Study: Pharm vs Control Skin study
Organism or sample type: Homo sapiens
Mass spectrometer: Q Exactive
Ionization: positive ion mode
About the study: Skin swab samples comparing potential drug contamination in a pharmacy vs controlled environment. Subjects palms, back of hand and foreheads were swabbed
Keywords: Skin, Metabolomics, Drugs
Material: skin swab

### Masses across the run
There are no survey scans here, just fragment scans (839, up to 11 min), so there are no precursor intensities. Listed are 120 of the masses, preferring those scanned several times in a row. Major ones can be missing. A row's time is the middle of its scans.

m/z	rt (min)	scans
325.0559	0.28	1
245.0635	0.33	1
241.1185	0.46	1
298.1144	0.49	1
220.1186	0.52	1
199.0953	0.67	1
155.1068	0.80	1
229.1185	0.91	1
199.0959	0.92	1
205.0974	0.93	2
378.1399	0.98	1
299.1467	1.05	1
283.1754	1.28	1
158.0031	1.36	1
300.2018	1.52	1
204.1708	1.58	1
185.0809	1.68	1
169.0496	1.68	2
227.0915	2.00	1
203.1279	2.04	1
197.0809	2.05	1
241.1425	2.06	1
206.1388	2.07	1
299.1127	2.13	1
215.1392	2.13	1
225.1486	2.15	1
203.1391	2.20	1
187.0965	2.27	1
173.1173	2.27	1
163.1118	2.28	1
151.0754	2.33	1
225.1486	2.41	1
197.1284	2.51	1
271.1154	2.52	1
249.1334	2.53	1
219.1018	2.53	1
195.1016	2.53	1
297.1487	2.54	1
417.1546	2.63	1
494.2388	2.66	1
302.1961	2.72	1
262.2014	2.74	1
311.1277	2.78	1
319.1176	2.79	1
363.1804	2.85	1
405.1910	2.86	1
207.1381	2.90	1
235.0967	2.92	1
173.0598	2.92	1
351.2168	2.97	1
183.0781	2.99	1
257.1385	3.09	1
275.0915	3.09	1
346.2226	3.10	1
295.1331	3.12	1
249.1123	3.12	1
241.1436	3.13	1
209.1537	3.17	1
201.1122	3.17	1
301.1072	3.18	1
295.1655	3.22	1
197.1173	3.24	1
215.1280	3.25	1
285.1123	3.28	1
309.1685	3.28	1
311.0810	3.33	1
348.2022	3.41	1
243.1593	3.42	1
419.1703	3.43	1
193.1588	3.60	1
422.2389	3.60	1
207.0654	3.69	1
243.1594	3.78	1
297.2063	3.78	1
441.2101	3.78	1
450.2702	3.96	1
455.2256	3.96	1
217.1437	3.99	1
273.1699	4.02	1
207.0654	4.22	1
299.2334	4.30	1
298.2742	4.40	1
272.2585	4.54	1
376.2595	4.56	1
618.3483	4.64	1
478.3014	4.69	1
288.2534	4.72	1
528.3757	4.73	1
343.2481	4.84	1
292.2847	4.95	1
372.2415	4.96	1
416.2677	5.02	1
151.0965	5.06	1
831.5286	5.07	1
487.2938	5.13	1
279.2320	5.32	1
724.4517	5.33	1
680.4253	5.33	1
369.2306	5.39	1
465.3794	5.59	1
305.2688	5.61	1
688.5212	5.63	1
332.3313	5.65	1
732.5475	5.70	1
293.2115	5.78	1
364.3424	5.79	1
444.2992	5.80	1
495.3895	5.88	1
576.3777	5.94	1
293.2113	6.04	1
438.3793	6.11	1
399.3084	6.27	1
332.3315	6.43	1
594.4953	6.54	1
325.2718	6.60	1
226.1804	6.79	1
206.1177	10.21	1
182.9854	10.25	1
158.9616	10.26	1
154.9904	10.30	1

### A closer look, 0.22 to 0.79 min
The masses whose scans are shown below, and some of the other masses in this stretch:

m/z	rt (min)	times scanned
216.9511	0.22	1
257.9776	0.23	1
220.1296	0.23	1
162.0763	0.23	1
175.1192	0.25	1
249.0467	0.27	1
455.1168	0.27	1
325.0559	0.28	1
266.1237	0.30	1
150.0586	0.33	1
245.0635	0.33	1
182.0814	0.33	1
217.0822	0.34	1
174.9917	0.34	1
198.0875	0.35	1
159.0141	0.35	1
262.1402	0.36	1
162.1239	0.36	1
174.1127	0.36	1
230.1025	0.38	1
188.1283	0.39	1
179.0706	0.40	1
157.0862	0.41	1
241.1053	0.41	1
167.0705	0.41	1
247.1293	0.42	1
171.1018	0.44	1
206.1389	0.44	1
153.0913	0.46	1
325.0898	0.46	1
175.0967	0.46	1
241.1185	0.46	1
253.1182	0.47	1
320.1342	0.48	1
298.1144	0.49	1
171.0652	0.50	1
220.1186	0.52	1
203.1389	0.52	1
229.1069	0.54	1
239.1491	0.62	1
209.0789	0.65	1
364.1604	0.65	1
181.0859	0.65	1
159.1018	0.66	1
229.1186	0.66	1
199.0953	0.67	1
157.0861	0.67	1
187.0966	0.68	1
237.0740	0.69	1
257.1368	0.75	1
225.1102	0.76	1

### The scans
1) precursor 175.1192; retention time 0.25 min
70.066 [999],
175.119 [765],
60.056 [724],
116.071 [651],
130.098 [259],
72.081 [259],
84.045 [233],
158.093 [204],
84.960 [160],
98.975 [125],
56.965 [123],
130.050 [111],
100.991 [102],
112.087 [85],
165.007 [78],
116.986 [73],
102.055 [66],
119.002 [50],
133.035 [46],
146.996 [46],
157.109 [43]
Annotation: Formula C6H14N4O2, ion [M+H]+. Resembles Arginine (OC(=O)C(N)CCCNC(=N)N) but not peak for peak; possibly an isomer.
Peaks: 70.066 C4H8N+; 72.081 C4H10N+; 112.087 C5H10N3+; 116.071 C5H10NO2+; 130.098 C5H12N3O+; 157.109 C6H13N4O+; 158.093 C6H12N3O2+; 175.119 C6H15N4O2+ (precursor)

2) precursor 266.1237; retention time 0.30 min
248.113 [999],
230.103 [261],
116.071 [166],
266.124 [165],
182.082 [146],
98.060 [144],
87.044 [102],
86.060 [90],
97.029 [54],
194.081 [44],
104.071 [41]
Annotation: Level 3: related to the [M+H]+ ion of a known compound, O=CC(NCC(O)CO)C(O)C(O)C(O)CO, with +C (+12.0000 Da). That gives C10H19NO7 ([M+H]+). Treat the relationship as a lead only.
Peaks: 86.060 C4H8NO+; 97.029 C5H5O2+; 98.060 C5H8NO+; 104.071 C4H10NO2+; 116.071 C5H10NO2+; 182.082 C9H12NO3+; 194.081 C10H12NO3+; 230.103 C10H16NO5+; 248.113 C10H18NO6+; 266.124 C10H20NO7+ (precursor)

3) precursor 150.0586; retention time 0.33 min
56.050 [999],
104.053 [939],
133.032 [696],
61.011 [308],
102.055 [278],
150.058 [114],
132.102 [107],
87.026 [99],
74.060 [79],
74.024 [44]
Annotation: Neutral formula C5H11NO2S ([M+H]+); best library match Methionine, SMILES CSCCC(N)C(=O)O.
Peaks: 56.050 C3H6N+; 61.011 C2H5S+; 74.024 C2H4NO2+; 74.060 C3H8NO+; 87.026 C4H7S+; 102.055 C4H8NO2+; 104.053 C4H10NS+; 133.032 C5H9O2S+; 150.058 C5H12NO2S+ (precursor)

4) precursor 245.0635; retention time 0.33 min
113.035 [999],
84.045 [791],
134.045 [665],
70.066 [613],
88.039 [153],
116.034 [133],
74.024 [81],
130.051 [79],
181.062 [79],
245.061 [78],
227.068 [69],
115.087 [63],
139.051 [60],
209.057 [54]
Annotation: Fragments with one fitting formula: 139.051 C6H7N2O2+, 116.034 C4H6NO3+, 113.035 C4H5N2O2+, 88.039 C3H6NO2+, 84.045 C4H6NO+, 74.024 C2H4NO2+, 70.066 C4H8N+. Commonly read as 84.045 (glutamate or glutamine fragment), 70.066 (proline immonium), though other structures fit.

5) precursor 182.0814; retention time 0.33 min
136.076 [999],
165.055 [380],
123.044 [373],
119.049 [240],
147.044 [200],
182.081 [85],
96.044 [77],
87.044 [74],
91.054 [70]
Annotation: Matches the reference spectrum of Tyrosine. Formula C9H11NO3, ion [M+H]+, structure NC(Cc1ccc(O)cc1)C(=O)O.
Peaks: 91.054 C7H7+; 119.049 C8H7O+; 123.044 C7H7O2+; 136.076 C8H10NO+; 147.044 C9H7O2+; 165.055 C9H9O3+; 182.081 C9H12NO3+ (precursor)

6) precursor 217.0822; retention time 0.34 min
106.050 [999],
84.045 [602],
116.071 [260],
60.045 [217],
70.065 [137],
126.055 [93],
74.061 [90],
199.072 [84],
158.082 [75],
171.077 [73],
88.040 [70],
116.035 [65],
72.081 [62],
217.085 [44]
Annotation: Tentatively O=C1CCC(C(=O)NC(CO)C(=O)O)N1 or a related isomer (C8H12N2O5, [M+H]+).
Peaks: 60.045 C2H6NO+; 70.065 C4H8N+; 72.081 C4H10N+; 74.061 C3H8NO+; 84.045 C4H6NO+; 88.040 C3H6NO2+; 106.050 C3H8NO3+; 116.035 C4H6NO3+; 116.071 C5H10NO2+; 126.055 C6H8NO2+; 158.082 C7H12NO3+; 171.077 C7H11N2O3+; 199.072 C8H11N2O4+; 217.085 C8H13N2O5+ (precursor)

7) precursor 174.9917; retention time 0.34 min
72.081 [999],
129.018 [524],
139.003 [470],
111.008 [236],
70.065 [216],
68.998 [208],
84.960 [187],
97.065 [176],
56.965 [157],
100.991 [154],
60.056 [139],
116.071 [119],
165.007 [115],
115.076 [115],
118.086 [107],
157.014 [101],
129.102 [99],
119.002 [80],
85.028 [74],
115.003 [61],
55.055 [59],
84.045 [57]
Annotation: Probably not a sample metabolite as such: calcium adduct ion, CaC4H7O5+. A better scan would help confirm this.

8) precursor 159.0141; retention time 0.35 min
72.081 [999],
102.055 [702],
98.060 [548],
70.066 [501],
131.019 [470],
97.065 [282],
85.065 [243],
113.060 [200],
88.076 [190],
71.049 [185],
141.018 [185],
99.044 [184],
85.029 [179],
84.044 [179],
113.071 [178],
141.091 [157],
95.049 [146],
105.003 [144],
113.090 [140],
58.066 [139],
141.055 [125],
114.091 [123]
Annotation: Losses from the precursor: CO to 131.019.

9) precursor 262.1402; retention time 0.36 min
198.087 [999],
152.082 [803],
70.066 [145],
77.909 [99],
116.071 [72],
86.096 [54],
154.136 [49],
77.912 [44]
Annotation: Formula candidates: C10H20N3O5+, score 0.56. If right, neutral C10H19N3O5, [M+H]+. If C10H20N3O5+: assigned product ions: 198.087 C8H12N3O3+, 152.082 C7H10N3O+, 116.071 C5H10NO2+, 86.096 C5H12N+, 70.066 C4H8N+.

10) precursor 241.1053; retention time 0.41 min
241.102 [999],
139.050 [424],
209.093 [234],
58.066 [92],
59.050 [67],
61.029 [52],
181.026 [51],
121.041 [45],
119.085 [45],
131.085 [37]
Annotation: Fragments with one fitting formula: 119.085 C9H11+, 61.029 C2H5O2+, 59.050 C3H7O+, 58.066 C3H8N+.

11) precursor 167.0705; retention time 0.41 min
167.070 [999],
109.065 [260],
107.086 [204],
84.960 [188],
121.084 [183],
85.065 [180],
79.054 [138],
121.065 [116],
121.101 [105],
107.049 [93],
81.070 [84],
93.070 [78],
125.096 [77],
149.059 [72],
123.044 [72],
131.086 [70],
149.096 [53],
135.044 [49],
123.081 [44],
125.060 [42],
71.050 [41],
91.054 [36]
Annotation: Ion C9H11O3+, likely [M+H]+ of C9H10O3; structure open.
Peaks: 71.050 C4H7O+; 79.054 C6H7+; 81.070 C6H9+; 85.065 C5H9O+; 91.054 C7H7+; 93.070 C7H9+; 107.049 C7H7O+; 109.065 C7H9O+; 121.065 C8H9O+; 123.044 C7H7O2+; 123.081 C8H11O+; 125.060 C7H9O2+; 135.044 C8H7O2+; 149.059 C9H9O2+; 167.070 C9H11O3+ (precursor)

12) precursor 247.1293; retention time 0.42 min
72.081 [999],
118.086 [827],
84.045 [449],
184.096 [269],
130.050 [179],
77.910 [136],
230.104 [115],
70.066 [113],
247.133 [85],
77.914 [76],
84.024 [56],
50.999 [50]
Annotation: [M+H]+ of C10H18N2O5; best candidate, uncertain: gamma-glutamylvaline, CC(C)C(NC(=O)CCC(N)C(=O)O)C(=O)O.
Possible structures for C10H18N2O5 [M+H]+ (probability): gamma-glutamylvaline, CC(C)C(NC(=O)CCC(N)C(=O)O)C(=O)O: 70%; 2-amino-5-[[(1S)-1-carboxybutyl]amino]-5-oxopentanoic acid, CCCC(NC(=O)CCC(N)C(=O)O)C(=O)O: 4%; something else: 26%
Peaks: 70.066 C4H8N+; 72.081 C4H10N+; 84.045 C4H6NO+; 118.086 C5H12NO2+; 130.050 C5H8NO3+; 184.096 C9H14NO3+

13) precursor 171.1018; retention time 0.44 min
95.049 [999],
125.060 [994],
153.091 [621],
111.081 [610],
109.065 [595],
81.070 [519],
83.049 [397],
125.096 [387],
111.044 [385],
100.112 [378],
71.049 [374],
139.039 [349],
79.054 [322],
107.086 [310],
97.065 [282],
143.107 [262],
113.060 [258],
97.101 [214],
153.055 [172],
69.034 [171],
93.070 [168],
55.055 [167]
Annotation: Ion C9H15O3+, likely [M+H]+ of C9H14O3; structure open.
Peaks: 55.055 C4H7+; 69.034 C4H5O+; 71.049 C4H7O+; 79.054 C6H7+; 81.070 C6H9+; 83.049 C5H7O+; 93.070 C7H9+; 95.049 C6H7O+; 97.065 C6H9O+; 97.101 C7H13+; 107.086 C8H11+; 109.065 C7H9O+; 111.044 C6H7O2+; 111.081 C7H11O+; 113.060 C6H9O2+; 125.060 C7H9O2+; 125.096 C8H13O+; 143.107 C8H15O2+; 153.091 C9H13O2+

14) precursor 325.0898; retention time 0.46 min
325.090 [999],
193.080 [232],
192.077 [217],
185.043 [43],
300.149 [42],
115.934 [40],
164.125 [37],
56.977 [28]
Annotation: The ion is C13H18NaO8+. Another ion of the same compound would help confirm this.

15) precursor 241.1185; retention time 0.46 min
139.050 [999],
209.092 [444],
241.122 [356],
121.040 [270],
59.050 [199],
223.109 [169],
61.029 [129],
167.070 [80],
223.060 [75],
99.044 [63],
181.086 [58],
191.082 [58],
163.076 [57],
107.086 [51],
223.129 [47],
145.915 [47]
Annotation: Ion C11H17N2O4+, likely [M+H]+ of C11H16N2O4; structure open. Likely class: Pyridines and derivatives.
Peaks: 59.050 C3H7O+; 61.029 C2H5O2+; 99.044 C5H7O2+; 107.086 C8H11+; 121.040 C6H5N2O+; 139.050 C6H7N2O2+; 163.076 C10H11O2+; 167.070 C9H11O3+; 181.086 C10H13O3+; 191.082 C10H11N2O2+; 209.092 C10H13N2O3+; 223.109 C11H15N2O3+

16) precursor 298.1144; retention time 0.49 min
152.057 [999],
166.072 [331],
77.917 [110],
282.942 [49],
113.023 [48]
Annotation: Losses from the precursor: C5H8O4 to 166.072, C6H10O4 to 152.057. Fragments with one fitting formula: 166.072 C6H8N5O+. Formula candidates: C11H16N5O5+, score 0.28.

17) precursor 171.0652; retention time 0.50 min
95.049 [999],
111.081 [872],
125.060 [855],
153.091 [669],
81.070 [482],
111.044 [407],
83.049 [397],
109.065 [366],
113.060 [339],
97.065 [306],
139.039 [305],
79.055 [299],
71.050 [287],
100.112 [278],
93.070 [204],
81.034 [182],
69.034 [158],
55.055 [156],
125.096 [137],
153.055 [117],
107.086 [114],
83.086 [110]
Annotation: The ion is C8H11O4+.
Peaks: 55.055 C4H7+; 69.034 C4H5O+; 71.050 C4H7O+; 79.055 C6H7+; 81.034 C5H5O+; 81.070 C6H9+; 83.049 C5H7O+; 83.086 C6H11+; 93.070 C7H9+; 95.049 C6H7O+; 97.065 C6H9O+; 109.065 C7H9O+; 111.044 C6H7O2+; 113.060 C6H9O2+; 125.060 C7H9O2+; 139.039 C7H7O3+; 153.055 C8H9O3+

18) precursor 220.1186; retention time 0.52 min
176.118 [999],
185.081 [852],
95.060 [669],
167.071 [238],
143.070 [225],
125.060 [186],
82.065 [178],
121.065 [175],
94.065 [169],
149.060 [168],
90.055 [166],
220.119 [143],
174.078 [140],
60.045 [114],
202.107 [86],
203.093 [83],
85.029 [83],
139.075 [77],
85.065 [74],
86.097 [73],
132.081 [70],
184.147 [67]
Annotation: Losses from the precursor: H2O + NH3 to 185.081. Fragments with one fitting formula: 174.078 C8H8N5+, 143.070 C7H11O3+, 95.060 C5H7N2+, 90.055 C3H8NO2+, 86.097 C5H12N+, 85.065 C5H9O+, 85.029 C4H5O2+, 82.065 C5H8N+, 60.045 C2H6NO+.

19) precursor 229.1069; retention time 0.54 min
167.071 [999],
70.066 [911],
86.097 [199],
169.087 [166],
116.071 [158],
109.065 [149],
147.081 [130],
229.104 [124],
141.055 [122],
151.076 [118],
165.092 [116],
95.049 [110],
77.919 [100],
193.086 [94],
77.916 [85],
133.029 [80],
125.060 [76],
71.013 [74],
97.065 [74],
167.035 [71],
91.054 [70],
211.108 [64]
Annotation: Losses from the precursor: C2H4O2 to 169.087, CH2O2 + H2O to 165.092. Fragments with one fitting formula: 169.087 C9H13O3+, 167.071 C9H11O3+, 141.055 C7H9O3+, 125.060 C7H9O2+, 109.065 C7H9O+, 95.049 C6H7O+, 91.054 C7H7+, 86.097 C5H12N+, 70.066 C4H8N+. Commonly read as 86.097 (leucine or isoleucine immonium), 70.066 (proline immonium), though other structures fit.

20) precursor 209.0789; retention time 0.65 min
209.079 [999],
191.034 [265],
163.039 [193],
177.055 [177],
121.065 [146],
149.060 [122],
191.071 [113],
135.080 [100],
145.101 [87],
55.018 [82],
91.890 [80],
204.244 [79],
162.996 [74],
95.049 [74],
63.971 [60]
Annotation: The ion is C9H14NaO4+. Another ion of the same compound would help confirm this.

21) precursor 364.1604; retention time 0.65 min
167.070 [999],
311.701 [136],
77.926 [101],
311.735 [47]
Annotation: The ion is C15H26NO9+.
Peaks: 167.070 C9H11O3+

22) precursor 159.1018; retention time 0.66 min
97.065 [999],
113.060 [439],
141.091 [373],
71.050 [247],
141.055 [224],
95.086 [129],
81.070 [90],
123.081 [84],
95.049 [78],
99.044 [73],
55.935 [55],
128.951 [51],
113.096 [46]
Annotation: The ion is C8H15O3+. A better scan would help confirm this.
Peaks: 71.050 C4H7O+; 81.070 C6H9+; 95.049 C6H7O+; 95.086 C7H11+; 97.065 C6H9O+; 99.044 C5H7O2+; 113.060 C6H9O2+; 113.096 C7H13O+; 123.081 C8H11O+; 141.091 C8H13O2+

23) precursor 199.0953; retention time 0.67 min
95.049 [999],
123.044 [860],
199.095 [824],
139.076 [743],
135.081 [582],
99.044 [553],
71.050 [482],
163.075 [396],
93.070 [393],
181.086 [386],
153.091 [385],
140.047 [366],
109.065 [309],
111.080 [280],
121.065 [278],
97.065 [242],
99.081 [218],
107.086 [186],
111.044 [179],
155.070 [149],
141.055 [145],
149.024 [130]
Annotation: Losses from the precursor: H2O to 181.086, 2 H2O to 163.075. Fragments with one fitting formula: 155.070 C8H11O3+, 153.091 C9H13O2+, 141.055 C7H9O3+, 139.076 C8H11O2+, 135.081 C9H11O+, 123.044 C7H7O2+, 121.065 C8H9O+, 111.080 C7H11O+, 111.044 C6H7O2+, 109.065 C7H9O+, 107.086 C8H11+, 99.081 C6H11O+, 99.044 C5H7O2+, 97.065 C6H9O+, 95.049 C6H7O+, 93.070 C7H9+, 71.050 C4H7O+.

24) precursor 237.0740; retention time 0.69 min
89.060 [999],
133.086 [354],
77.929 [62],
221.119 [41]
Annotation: Fragments with one fitting formula: 133.086 C6H13O3+, 89.060 C4H9O2+. Commonly read as 133.086 (polyethylene glycol unit), 89.060 (polyethylene glycol unit), though other structures fit.

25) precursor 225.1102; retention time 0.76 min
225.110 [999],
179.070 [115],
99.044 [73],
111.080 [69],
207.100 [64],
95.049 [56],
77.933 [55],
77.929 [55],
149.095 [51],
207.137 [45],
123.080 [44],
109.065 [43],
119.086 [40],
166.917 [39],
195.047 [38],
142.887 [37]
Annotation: Ion formula probably C10H18NaO4+. May be an in-source fragment.
Peaks: 95.049 C6H7O+; 99.044 C5H7O2+; 109.065 C7H9O+; 111.080 C7H11O+; 119.086 C9H11+; 123.080 C8H11O+; 149.095 C10H13O+; 207.100 C10H16NaO3+; 225.110 C10H18NaO4+ (precursor)

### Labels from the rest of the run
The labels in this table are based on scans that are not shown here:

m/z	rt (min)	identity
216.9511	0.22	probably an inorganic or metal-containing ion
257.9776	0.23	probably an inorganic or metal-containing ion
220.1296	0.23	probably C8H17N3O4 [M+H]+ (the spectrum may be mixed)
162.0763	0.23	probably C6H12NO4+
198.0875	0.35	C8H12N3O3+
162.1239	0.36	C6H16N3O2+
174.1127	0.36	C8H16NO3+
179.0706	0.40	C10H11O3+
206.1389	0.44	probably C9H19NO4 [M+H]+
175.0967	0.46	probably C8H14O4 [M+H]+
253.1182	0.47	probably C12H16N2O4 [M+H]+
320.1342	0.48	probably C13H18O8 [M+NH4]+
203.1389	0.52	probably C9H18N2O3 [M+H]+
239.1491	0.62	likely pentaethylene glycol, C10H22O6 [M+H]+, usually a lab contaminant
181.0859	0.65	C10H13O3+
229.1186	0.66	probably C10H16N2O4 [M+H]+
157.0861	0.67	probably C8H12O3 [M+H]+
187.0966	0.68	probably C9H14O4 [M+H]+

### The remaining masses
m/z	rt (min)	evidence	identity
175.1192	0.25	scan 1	tentatively Arginine or an isomer, C6H14N4O2 [M+H]+
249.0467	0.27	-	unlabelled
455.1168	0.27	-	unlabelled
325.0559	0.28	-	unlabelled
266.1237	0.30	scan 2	probably C10H19NO7 [M+H]+
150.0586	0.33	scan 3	putatively Methionine, C5H11NO2S [M+H]+
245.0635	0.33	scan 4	unlabelled
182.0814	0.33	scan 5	putatively Tyrosine, C9H11NO3 [M+H]+
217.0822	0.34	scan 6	tentatively O=C1CCC(C(=O)NC(CO)C(=O)O)N1 or an isomer, C8H12N2O5 [M+H]+
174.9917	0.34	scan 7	probably a calcium adduct ion
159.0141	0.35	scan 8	unlabelled
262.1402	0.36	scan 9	unlabelled
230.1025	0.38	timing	probably [M+H-NH3]+ of the molecule that gives 247.1293 (tentatively gamma-glutamylvaline)
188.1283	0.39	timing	probably [M+H-H2O]+ of the molecule that gives 206.1389 (C9H19NO4)
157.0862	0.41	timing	probably [M+H-H2O]+ of the molecule that gives 175.0967 (C8H14O4)
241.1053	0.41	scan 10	unlabelled
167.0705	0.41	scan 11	probably C9H10O3 [M+H]+
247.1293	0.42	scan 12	tentatively gamma-glutamylvaline, C10H18N2O5 [M+H]+
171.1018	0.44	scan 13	probably C9H14O3 [M+H]+
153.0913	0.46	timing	probably [M+H-H2O]+ of the molecule that gives 171.1018 (C9H14O3)
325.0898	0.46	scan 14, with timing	probably [M+Na]+ of the molecule that gives 320.1342 (C13H18O8)
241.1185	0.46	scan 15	probably C11H16N2O4 [M+H]+
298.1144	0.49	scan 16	unlabelled
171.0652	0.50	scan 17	C8H11O4+
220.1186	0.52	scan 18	unlabelled
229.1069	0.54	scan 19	unlabelled
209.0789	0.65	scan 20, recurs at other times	probably C9H14NaO4+ (perhaps background, or a peak's tail)
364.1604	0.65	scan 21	C15H26NO9+
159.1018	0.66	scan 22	probably C8H15O3+
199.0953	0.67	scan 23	unlabelled
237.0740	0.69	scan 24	unlabelled
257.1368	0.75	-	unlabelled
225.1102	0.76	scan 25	tentatively C10H18NaO4+

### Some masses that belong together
- At 0.42 min, 2 masses probably come from one molecule, tentatively gamma-glutamylvaline (C10H18N2O5): 247.1293 [M+H]+ and 230.1025 [M+H-NH3]+.
- At 0.44 min, 2 masses probably come from one molecule, C9H14O3: 171.1018 [M+H]+ and 153.0913 [M+H-H2O]+.
- At 0.44 min, 2 masses probably come from one molecule, C9H19NO4: 206.1389 [M+H]+ and 188.1283 [M+H-H2O]+.
- At 0.46 min, 2 masses probably come from one molecule, C8H14O4: 175.0967 [M+H]+ and 157.0862 [M+H-H2O]+.
- At 0.48 min, 2 masses probably come from one molecule, C13H18O8: 320.1342 [M+NH4]+ and 325.0898 [M+Na]+.